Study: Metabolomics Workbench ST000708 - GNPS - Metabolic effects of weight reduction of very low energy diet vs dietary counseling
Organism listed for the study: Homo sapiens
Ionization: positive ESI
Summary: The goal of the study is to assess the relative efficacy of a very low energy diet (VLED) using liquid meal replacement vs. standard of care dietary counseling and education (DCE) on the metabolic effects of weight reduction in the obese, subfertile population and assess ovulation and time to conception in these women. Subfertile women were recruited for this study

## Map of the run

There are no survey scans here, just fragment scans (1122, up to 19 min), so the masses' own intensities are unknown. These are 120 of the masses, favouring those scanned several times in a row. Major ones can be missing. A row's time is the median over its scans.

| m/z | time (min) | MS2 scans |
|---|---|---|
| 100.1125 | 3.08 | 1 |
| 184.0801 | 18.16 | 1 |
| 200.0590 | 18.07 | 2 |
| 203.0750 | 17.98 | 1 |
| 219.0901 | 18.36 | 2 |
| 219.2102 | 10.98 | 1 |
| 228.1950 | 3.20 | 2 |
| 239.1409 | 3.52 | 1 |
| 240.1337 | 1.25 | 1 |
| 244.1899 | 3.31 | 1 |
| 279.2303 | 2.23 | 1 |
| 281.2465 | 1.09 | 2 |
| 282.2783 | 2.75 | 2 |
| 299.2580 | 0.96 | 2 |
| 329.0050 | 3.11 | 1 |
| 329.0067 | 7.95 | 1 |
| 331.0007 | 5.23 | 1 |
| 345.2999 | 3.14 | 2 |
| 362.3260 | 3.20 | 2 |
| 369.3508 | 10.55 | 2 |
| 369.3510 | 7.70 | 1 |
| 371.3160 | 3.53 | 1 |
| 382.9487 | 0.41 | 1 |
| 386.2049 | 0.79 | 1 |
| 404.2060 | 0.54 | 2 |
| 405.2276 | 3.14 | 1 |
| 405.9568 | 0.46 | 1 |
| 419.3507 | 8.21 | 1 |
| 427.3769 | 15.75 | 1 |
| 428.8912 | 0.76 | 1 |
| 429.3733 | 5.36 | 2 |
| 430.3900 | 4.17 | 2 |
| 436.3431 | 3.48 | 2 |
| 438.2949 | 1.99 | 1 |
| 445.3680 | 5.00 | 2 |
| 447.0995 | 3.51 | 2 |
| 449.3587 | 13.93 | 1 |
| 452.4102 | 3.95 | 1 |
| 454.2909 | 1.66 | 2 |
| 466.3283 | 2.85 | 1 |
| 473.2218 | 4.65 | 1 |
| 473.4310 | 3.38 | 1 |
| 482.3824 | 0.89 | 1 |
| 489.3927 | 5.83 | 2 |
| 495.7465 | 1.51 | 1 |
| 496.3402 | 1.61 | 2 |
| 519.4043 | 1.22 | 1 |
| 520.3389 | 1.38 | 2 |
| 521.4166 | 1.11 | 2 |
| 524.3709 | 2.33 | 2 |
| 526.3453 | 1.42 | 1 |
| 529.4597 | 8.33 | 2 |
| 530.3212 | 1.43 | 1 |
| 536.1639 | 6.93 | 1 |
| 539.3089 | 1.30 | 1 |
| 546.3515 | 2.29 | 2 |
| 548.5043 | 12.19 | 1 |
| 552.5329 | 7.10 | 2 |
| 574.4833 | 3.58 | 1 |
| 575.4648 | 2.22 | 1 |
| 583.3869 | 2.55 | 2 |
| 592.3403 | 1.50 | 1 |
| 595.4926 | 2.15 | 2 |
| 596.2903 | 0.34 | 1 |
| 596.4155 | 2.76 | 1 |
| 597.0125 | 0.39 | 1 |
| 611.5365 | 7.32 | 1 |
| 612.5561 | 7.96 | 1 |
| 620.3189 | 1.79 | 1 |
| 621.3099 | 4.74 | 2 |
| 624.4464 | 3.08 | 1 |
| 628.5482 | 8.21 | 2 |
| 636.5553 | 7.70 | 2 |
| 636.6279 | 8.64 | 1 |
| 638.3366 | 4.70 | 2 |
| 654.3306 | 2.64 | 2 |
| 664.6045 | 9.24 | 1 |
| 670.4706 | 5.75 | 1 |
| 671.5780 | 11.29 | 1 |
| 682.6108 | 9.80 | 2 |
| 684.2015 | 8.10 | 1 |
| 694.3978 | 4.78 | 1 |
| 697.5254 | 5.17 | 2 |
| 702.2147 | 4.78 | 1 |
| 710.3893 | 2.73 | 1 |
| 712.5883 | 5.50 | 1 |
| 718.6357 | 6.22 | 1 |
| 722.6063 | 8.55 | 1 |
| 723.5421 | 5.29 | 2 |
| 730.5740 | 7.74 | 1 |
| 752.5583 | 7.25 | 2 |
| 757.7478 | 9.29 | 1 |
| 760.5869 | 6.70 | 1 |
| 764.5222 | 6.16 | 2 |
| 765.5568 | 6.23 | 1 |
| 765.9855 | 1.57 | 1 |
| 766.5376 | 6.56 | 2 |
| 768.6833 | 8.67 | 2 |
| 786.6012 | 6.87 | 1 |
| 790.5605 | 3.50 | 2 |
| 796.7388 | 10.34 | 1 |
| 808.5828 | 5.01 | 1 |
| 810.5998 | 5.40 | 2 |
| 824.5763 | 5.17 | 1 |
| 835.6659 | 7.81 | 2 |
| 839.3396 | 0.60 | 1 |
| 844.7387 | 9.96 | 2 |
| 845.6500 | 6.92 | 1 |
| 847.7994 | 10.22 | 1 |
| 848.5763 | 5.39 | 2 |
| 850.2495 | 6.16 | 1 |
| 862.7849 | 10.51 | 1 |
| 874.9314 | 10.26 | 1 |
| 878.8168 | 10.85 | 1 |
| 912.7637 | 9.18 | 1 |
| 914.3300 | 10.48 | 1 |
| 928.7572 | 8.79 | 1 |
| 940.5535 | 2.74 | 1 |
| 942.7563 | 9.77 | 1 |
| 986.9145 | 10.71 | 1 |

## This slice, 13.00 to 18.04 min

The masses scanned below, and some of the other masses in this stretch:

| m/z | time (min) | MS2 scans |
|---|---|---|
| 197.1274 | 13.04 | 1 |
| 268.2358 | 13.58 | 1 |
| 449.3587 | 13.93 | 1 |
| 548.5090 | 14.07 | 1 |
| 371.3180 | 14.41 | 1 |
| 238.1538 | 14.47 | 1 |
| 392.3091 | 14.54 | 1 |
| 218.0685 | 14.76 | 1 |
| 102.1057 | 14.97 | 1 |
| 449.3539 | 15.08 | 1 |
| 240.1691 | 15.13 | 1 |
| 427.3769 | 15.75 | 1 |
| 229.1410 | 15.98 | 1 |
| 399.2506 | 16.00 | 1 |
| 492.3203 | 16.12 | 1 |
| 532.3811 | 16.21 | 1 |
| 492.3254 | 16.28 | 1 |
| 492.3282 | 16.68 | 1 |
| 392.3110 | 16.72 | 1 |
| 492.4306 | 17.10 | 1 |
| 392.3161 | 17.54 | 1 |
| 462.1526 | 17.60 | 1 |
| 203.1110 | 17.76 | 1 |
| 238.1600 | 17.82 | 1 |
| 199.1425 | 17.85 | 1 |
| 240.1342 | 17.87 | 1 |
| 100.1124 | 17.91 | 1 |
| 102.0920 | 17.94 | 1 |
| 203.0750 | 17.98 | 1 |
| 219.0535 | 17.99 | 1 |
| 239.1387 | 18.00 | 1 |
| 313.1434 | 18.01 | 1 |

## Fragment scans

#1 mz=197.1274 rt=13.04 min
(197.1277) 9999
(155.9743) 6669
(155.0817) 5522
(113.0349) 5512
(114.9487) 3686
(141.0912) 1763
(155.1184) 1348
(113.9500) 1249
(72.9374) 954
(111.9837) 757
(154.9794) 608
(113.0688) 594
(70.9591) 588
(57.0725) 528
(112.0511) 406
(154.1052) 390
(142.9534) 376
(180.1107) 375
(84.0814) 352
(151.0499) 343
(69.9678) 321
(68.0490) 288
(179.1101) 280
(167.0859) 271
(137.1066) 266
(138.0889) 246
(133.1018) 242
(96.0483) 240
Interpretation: Best ion formula, uncertain: C10H17N2O2+. The call may need more than this one scan. Estimated probability 0.67.
Assigned peaks:
197.1277: C10H17N2O2+ (precursor)
155.1184: C8H15N2O+ loss of C2H2O
155.0817: C7H11N2O2+ loss of C3H6
141.0912: C8H13O2+ loss of C2H4N2
113.0349: C4H5N2O2+ loss of C6H12
84.0814: C5H10N+
68.0490: C4H6N+

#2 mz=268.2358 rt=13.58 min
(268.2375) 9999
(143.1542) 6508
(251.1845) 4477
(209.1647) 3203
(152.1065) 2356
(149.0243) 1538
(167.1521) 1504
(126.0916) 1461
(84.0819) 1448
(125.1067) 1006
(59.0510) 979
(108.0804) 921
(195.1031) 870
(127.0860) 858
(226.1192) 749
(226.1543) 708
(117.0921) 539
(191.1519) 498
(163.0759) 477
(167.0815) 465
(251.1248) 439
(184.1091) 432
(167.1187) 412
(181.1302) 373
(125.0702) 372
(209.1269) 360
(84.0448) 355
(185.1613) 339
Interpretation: Fragments with one fitting formula: 143.1542 C8H19N2+, 125.1067 C7H13N2+. No formula scored well. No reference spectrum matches.

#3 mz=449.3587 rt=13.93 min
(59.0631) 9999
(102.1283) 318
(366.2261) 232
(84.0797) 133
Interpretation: Best ion formula, uncertain: C26H50NaO4+. This ion alone may not settle the call.

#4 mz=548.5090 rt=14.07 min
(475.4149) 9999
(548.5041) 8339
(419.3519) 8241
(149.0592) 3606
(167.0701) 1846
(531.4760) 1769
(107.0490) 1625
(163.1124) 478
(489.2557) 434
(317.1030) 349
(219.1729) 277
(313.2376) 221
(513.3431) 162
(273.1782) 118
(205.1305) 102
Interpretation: Likely Irganox 1076, CCCCCCCCCCCCCCCCCCOC(=O)CCc1cc(C(C)(C)C)c(O)c(C(C)(C)C)c1 or a close isomer (C35H62O3, [M+NH4]+). Estimated probability 0.90. Likely class: Fatty Acyls.
Assigned peaks:
548.5041: C35H66NO3+ (precursor)
531.4760: C35H63O3+ loss of NH3
475.4149: C31H55O3+ loss of C4H11N
419.3519: C27H47O3+
167.0701: C9H11O3+
163.1124: C11H15O+
149.0592: C9H9O2+
107.0490: C7H7O+
Ranked candidates for C35H62O3 [M+NH4]+:
0.41 Irganox 1076, CCCCCCCCCCCCCCCCCCOC(=O)CCc1cc(C(C)(C)C)c(O)c(C(C)(C)C)c1
0.59 not listed

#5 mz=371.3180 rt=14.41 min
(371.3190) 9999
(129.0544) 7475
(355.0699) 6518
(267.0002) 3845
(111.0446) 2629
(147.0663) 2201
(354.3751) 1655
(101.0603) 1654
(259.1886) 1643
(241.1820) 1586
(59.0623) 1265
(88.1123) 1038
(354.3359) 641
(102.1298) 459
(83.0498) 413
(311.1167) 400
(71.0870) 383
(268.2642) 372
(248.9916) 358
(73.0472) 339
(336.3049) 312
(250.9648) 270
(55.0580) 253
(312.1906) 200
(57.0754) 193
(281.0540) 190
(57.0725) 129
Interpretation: Fragments with one fitting formula: 111.0446 C6H7O2+, 101.0603 C5H9O2+, 88.1123 C5H14N+, 83.0498 C5H7O+. No formula scored well. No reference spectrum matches.

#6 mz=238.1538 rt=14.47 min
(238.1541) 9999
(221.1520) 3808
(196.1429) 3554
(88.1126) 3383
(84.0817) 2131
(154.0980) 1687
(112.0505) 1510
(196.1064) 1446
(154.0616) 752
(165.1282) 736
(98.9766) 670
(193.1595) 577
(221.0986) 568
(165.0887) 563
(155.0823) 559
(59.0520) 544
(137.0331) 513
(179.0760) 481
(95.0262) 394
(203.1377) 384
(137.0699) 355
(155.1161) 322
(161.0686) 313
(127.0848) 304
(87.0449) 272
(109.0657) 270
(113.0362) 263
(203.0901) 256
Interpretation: Neutral losses: C2H2O to 196.1429, C3H6 to 196.1064. Fragments with one fitting formula: 88.1126 C5H14N+, 87.0449 C4H7O2+, 84.0817 C5H10N+. Commonly read as 84.0817 (lysine or pipecolate immonium), though other structures fit. Ranked ion formulas (unconfirmed): C12H20N3O2+, score 0.20. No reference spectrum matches.

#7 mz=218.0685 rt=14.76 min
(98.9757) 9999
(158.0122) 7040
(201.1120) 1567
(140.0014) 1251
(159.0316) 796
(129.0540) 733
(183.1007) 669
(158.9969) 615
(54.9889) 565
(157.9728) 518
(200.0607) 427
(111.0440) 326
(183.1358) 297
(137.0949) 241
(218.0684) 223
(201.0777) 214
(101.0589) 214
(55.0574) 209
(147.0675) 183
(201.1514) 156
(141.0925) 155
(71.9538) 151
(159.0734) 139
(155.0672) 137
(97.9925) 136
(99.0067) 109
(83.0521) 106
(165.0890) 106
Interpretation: Likely calcium adduct ion: CaC5H17NO4Na+. Estimated probability 0.55.

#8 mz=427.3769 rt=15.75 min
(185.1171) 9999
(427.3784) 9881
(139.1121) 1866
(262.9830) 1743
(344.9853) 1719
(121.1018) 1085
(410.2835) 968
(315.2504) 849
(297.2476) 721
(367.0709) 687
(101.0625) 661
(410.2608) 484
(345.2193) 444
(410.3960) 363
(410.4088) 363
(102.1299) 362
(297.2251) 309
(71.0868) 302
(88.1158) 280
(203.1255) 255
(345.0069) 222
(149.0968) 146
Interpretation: C26H51O4+; most likely C26H50O4 as [M+H]+. No structure assigned. Estimated probability 0.76. Likely class: Fatty Acyls.
Assigned peaks:
427.3784: C26H51O4+ (precursor)
315.2504: C18H35O4+
185.1171: C10H17O3+
139.1121: C9H15O+
121.1018: C9H13+

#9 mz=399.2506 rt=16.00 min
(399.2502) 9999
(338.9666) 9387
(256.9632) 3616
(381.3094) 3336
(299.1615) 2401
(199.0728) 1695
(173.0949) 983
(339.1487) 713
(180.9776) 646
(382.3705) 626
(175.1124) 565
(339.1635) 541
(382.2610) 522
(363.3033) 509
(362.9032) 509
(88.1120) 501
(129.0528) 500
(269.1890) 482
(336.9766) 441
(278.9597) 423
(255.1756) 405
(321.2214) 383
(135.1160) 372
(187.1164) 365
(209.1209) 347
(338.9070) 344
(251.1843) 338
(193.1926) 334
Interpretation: Best ion formula, uncertain: C18H40O7P+. This scan alone may not settle the call.

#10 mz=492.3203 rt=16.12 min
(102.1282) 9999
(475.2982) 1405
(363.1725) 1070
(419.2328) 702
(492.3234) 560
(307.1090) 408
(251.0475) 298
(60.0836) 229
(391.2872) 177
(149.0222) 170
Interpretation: Ranked ion formulas (unconfirmed): C28H47NO4P+, score 0.63. If right, neutral C28H46NO4P, [M+H]+. Under C28H47NO4P+: assigned ions: 475.2982 C28H44O4P+, 419.2328 C24H36O4P+, 363.1725 C20H28O4P+, 307.1090 C16H20O4P+, 102.1282 C6H16N+. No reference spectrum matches.

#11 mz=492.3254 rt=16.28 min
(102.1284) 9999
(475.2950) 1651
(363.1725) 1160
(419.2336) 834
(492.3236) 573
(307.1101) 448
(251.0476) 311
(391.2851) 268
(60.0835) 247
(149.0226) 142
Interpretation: Ranked ion formulas (unconfirmed): C28H47NO4P+, score 0.52; C27H46N3O3S+, score 0.45. Under C28H47NO4P+: peaks explained: 475.2950 C28H44O4P+, 419.2336 C24H36O4P+, 363.1725 C20H28O4P+, 307.1101 C16H20O4P+. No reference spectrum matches.

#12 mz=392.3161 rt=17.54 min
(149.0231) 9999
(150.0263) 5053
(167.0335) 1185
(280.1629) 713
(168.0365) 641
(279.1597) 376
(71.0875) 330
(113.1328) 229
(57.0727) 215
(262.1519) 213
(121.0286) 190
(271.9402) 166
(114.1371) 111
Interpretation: Best ion formula, uncertain: C24H42NO3+. The call may need more than this one scan. Estimated probability 0.67.
Assigned peaks:
149.0231: C8H5O3+

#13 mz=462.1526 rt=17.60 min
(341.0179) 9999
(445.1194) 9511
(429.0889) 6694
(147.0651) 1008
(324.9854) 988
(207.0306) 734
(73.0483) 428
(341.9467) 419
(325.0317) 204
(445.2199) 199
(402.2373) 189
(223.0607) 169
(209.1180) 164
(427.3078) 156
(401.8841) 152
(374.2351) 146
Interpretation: Likely siloxane background ion. Estimated probability 0.95.

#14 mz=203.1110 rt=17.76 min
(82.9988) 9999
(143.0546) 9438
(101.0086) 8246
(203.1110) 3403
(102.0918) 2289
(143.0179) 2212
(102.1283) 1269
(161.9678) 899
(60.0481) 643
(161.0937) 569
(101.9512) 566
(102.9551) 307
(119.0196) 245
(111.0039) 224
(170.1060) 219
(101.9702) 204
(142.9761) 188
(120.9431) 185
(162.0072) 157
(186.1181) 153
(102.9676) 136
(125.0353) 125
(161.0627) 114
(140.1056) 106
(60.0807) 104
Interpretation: No formula scored well. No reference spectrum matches.

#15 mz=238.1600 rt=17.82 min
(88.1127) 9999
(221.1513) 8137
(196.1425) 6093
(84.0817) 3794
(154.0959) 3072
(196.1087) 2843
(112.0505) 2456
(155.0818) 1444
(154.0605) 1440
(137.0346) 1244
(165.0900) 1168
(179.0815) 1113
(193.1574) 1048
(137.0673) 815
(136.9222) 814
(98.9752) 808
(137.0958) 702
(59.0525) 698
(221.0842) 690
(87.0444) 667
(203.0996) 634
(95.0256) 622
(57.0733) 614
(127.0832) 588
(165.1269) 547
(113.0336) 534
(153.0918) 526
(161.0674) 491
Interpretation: Fragments with one fitting formula: 88.1127 C5H14N+. No formula scored well. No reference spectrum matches.

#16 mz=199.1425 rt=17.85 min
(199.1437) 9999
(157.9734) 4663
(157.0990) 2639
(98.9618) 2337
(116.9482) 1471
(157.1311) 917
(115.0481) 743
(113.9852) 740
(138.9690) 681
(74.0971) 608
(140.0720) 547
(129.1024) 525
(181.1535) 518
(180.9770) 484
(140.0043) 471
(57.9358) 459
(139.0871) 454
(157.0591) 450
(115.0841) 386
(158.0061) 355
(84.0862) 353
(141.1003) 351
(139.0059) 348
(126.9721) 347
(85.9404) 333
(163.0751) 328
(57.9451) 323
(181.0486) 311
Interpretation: Neutral losses: C2H2O to 157.1311. Fragments with one fitting formula: 139.0871 C7H11N2O+, 74.0971 C4H12N+. No formula scored well. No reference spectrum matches.

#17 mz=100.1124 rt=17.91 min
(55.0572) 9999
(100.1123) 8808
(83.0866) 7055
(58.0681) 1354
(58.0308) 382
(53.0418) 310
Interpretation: Composition C6H14N+; not identified further.

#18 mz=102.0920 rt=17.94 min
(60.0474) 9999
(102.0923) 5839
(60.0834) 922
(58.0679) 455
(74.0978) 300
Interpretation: Best ion formula, uncertain: C5H12NO+. Much of the strong signal is not assigned to this ion.

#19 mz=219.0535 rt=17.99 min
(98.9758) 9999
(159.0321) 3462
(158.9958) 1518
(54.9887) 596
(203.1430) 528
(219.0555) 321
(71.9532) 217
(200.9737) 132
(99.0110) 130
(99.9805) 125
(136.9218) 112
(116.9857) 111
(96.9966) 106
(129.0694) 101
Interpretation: Likely metal adduct ion. Estimated probability 0.60.

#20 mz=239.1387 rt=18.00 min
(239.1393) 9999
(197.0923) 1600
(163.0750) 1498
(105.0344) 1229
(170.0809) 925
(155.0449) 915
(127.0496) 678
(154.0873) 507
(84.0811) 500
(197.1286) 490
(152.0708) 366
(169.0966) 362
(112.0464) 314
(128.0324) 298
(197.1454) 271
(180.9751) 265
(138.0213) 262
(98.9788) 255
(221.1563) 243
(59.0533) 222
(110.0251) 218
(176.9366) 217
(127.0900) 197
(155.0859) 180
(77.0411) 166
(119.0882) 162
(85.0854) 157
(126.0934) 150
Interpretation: Neutral losses: C2H2O to 197.1286, C3H6 to 197.0923. Fragments with one fitting formula: 127.0496 C5H7N2O2+, 84.0811 C5H10N+. Commonly read as 84.0811 (lysine or pipecolate immonium), though other structures fit. Ranked ion formulas (unconfirmed): C12H19N2O3+, score 0.45. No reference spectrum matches.

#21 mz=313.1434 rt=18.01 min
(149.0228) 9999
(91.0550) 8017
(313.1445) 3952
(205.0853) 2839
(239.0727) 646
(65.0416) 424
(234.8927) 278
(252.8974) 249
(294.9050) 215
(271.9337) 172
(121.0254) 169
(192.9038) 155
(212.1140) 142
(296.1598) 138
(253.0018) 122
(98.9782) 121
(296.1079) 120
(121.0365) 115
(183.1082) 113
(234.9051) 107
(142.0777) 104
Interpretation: Likely Benzyl butyl phthalate, CCCCOC(=O)c1ccccc1C(=O)OCc1ccccc1 or a close isomer (C19H20O4, [M+H]+). Estimated probability 0.81. Likely class: Benzene and substituted derivatives.
Assigned peaks:
313.1445: C19H21O4+ (precursor)
205.0853: C12H13O3+
149.0228: C8H5O3+
91.0550: C7H7+
Ranked candidates for C19H20O4 [M+H]+:
0.45 Benzyl butyl phthalate, CCCCOC(=O)c1ccccc1C(=O)OCc1ccccc1
0.55 not listed

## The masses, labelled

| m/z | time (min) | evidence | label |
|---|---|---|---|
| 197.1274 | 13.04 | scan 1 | tentatively C10H17N2O2+ |
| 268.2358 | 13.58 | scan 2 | no label |
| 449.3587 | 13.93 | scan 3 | tentatively C26H50NaO4+ |
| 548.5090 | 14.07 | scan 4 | likely Irganox 1076 or an isomer, C35H62O3 [M+NH4]+, usually a lab contaminant |
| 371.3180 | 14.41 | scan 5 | no label |
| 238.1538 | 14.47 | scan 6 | no label |
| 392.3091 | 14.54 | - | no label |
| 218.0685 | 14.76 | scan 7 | probably a calcium adduct ion |
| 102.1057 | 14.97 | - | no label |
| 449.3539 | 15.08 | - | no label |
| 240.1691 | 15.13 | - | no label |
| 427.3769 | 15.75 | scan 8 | probably C26H50O4 [M+H]+ |
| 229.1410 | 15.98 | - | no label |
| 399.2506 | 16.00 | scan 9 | tentatively C18H40O7P+ |
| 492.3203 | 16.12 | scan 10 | no label |
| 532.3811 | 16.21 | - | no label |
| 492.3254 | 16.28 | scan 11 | no label |
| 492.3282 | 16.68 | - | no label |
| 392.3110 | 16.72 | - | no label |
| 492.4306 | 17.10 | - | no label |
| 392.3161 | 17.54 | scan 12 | tentatively C24H42NO3+ |
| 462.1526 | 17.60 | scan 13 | probably a siloxane background ion |
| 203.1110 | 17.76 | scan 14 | no label |
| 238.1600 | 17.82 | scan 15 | no label |
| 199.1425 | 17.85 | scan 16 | no label |
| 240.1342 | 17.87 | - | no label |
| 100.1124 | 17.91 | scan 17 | probably C6H14N+ |
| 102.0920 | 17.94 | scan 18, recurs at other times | tentatively C5H12NO+ (the spectrum may be mixed) (perhaps background, or a peak's tail) |
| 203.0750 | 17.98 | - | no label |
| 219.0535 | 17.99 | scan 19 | probably a metal adduct ion |
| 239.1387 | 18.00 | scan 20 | no label |
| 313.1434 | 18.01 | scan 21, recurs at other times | likely Benzyl butyl phthalate or an isomer, C19H20O4 [M+H]+, usually a lab contaminant (perhaps background, or a peak's tail) |